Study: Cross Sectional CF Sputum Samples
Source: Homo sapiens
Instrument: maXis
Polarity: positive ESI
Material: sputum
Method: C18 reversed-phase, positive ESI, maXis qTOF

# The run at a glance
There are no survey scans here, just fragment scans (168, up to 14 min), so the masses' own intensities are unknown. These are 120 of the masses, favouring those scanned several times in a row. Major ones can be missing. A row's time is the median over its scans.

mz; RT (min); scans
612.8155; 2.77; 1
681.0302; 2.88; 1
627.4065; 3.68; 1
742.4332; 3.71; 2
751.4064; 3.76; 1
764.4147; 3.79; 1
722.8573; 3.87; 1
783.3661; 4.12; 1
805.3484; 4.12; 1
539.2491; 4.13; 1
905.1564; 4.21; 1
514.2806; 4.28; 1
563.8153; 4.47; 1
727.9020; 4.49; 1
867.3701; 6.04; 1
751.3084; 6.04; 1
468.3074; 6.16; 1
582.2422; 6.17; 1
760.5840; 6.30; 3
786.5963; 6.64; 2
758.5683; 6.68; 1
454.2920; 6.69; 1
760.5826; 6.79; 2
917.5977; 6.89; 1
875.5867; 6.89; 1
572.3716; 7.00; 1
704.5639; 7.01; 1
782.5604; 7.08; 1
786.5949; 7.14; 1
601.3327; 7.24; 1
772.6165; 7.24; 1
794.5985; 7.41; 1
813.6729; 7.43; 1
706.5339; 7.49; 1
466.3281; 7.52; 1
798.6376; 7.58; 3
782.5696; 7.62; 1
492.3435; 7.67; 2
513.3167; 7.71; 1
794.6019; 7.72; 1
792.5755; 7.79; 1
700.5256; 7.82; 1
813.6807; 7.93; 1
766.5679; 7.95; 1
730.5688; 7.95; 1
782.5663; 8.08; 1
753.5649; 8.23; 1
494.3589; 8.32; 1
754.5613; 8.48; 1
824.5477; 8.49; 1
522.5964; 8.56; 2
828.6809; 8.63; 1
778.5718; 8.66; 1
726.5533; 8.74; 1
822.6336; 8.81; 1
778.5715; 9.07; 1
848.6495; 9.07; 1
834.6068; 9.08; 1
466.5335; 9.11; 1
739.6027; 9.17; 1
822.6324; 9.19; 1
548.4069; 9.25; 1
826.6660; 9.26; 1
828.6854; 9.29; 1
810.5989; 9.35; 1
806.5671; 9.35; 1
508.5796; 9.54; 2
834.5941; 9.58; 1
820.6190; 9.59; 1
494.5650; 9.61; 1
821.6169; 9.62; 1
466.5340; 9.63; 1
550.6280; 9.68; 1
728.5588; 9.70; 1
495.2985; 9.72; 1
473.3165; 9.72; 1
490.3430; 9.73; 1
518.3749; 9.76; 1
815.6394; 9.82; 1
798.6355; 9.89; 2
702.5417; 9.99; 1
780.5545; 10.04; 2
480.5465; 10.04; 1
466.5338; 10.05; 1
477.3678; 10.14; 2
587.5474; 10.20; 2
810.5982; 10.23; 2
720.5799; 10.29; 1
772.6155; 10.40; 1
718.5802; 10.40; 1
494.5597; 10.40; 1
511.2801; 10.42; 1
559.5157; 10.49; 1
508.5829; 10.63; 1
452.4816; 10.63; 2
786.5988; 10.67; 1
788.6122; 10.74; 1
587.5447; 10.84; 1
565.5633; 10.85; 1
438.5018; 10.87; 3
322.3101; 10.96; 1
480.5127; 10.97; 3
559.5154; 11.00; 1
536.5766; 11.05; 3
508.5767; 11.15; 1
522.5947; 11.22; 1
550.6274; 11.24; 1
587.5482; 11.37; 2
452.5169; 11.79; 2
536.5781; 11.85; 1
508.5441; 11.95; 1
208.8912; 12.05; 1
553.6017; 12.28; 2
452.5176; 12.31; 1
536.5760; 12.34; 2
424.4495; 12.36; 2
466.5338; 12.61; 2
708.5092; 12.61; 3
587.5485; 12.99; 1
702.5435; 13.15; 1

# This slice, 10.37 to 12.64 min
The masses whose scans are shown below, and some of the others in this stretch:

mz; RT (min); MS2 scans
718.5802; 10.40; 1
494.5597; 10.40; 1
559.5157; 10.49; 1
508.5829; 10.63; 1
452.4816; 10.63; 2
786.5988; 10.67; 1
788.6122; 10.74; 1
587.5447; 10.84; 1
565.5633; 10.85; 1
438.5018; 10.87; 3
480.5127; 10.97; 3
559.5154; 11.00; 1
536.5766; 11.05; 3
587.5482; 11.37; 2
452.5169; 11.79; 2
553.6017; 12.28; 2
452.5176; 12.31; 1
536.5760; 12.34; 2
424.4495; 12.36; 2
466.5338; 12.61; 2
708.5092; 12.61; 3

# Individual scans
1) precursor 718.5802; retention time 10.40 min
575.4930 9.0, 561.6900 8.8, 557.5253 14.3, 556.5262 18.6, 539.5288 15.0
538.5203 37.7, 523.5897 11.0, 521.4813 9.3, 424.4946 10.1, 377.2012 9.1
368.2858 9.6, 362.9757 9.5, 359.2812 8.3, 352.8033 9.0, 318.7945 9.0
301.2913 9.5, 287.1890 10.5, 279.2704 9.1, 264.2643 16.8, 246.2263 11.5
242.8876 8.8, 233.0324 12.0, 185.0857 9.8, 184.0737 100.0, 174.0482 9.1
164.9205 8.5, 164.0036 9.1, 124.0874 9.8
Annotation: Losses from the precursor: C6H10O5 to 556.5262, C6H12O6 to 538.5203.

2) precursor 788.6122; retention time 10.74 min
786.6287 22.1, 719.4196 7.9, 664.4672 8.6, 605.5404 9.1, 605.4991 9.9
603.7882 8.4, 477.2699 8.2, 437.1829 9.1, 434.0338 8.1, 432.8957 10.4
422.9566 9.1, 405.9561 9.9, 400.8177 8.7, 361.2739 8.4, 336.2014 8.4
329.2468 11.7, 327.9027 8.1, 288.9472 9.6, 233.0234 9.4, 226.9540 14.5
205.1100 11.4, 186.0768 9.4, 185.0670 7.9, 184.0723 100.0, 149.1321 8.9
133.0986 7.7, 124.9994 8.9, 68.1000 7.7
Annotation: [M+H]+ of PC 36:1, C44H86NO8P (rule-based lipid annotation).
Peak assignments: 124.9994 C2H6O4P+; 149.1321 C11H17+; 205.1100 C12H15NO2+•; 329.2468 C22H33O2+; 361.2739 C23H37O3+

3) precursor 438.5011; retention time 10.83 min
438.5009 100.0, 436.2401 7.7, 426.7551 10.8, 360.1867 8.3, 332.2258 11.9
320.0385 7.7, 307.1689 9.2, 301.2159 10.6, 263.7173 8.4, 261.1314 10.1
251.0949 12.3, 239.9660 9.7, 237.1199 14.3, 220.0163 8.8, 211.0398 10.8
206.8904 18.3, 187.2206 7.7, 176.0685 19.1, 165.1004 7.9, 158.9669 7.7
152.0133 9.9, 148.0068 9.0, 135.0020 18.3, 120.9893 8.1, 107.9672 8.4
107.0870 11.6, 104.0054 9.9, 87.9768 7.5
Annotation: Tentative composition C30H64N+. This scan alone may not settle the call. Much of the strong signal is not assigned to this ion.

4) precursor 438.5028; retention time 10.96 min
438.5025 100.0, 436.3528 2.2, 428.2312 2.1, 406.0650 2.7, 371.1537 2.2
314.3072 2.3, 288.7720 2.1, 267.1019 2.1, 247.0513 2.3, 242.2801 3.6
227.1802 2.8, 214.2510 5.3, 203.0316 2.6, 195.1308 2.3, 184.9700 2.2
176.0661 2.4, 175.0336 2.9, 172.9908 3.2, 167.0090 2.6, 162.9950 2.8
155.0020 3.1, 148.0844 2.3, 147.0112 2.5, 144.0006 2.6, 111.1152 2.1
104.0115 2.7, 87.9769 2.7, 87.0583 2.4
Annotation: Tentative composition C30H64N+.

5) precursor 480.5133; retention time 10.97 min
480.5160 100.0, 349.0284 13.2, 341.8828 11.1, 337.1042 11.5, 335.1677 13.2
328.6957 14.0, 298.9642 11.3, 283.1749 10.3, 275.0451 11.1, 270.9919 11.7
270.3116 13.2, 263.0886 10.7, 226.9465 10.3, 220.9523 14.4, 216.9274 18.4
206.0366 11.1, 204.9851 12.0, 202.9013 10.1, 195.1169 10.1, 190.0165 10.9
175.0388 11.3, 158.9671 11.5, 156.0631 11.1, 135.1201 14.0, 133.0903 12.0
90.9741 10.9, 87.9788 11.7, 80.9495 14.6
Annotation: Tentative composition C32H66NO+. This scan alone may not settle the call. Much of the strong signal is not assigned to this ion.

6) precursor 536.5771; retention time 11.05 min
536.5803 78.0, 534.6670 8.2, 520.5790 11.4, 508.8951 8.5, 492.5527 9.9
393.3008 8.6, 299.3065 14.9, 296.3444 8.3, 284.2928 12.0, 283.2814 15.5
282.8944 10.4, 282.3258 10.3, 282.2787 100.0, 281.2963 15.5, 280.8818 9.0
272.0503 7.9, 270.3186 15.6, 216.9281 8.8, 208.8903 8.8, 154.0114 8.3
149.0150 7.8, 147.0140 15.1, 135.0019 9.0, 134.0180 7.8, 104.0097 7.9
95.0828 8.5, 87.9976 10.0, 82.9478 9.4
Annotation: Tentative composition C36H74NO+. (p = 0.57).
Peak assignments: 282.2787 C18H36NO+; 284.2928 C18H38NO+; 492.5527 C34H70N+ (loss of C2H4O); 536.5803 C36H74NO+ (precursor)
Structure candidates for C36H73NO [M+H]+, most likely first: N-octadecyloctadecan-1-imine oxide, CCCCCCCCCCCCCCCCCC=[N+]([O-])CCCCCCCCCCCCCCCCCC, p=0.13; 16-methyl-N-(16-methylheptadecyl)heptadecanamide, CC(C)CCCCCCCCCCCCCCCNC(=O)CCCCCCCCCCCCCCC(C)C, p=0.05; N-octadecyloctadecanamide, CCCCCCCCCCCCCCCCCCNC(=O)CCCCCCCCCCCCCCCCC, p=0.05; not listed, p=0.77

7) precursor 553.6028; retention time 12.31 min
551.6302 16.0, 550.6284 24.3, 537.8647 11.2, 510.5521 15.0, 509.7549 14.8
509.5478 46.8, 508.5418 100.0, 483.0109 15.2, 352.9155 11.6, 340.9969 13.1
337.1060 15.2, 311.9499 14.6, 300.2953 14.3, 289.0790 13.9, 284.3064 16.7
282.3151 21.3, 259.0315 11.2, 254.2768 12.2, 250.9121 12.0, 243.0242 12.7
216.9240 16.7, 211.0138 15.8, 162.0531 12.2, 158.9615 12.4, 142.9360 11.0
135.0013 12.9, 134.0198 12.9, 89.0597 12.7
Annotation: Tentative composition C36H77N2O+. This ion alone may not settle the call. Much of the strong signal is not assigned to this ion.

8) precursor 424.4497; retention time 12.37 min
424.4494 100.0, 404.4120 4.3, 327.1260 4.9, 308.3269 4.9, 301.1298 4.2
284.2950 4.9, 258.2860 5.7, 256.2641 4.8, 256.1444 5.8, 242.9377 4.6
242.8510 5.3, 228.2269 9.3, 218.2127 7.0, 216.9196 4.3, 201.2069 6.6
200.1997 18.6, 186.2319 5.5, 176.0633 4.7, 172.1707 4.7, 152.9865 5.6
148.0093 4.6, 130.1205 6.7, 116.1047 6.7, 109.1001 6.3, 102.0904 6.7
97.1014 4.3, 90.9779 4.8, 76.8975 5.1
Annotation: Tentative composition C28H58NO+. This scan alone may not settle the call.

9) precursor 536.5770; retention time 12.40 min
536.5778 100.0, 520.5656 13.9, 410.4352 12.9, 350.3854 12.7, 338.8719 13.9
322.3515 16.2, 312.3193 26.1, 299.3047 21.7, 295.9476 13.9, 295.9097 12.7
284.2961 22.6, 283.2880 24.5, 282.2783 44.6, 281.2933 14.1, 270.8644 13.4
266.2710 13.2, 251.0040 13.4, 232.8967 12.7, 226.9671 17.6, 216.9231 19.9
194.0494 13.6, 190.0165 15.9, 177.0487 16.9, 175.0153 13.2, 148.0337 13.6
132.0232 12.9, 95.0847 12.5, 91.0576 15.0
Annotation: Tentative composition C36H74NO+. Much of the strong signal is not assigned to this ion.

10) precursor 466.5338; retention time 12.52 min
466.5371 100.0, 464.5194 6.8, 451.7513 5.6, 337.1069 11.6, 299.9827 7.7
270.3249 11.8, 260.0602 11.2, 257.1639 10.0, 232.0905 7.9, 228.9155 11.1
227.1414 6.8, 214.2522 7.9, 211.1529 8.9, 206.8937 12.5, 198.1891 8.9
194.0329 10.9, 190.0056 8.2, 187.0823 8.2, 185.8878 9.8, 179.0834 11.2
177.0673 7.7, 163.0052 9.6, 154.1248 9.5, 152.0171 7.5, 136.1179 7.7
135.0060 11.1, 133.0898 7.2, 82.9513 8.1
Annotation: Tentative composition C32H68N+.

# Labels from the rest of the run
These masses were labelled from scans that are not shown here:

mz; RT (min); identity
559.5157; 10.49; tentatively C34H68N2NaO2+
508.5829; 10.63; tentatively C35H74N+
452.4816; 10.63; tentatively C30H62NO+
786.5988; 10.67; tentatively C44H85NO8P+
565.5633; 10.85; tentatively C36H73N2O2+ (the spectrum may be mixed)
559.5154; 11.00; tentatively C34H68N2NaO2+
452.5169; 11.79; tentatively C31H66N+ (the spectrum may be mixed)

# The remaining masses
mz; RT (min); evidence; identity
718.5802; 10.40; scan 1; unassigned
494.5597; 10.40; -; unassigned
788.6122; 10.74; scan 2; PC 36:1, C44H86NO8P [M+H]+
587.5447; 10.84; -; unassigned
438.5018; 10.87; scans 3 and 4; tentatively C30H64N+ (the spectrum may be mixed)
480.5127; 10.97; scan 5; tentatively C32H66NO+ (the spectrum may be mixed)
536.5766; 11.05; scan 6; tentatively C36H74NO+
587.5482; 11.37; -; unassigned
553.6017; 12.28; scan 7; tentatively C36H77N2O+ (the spectrum may be mixed)
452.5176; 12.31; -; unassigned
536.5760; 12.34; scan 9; tentatively C36H74NO+ (the spectrum may be mixed)
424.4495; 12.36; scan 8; tentatively C28H58NO+
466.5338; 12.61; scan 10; tentatively C32H68N+
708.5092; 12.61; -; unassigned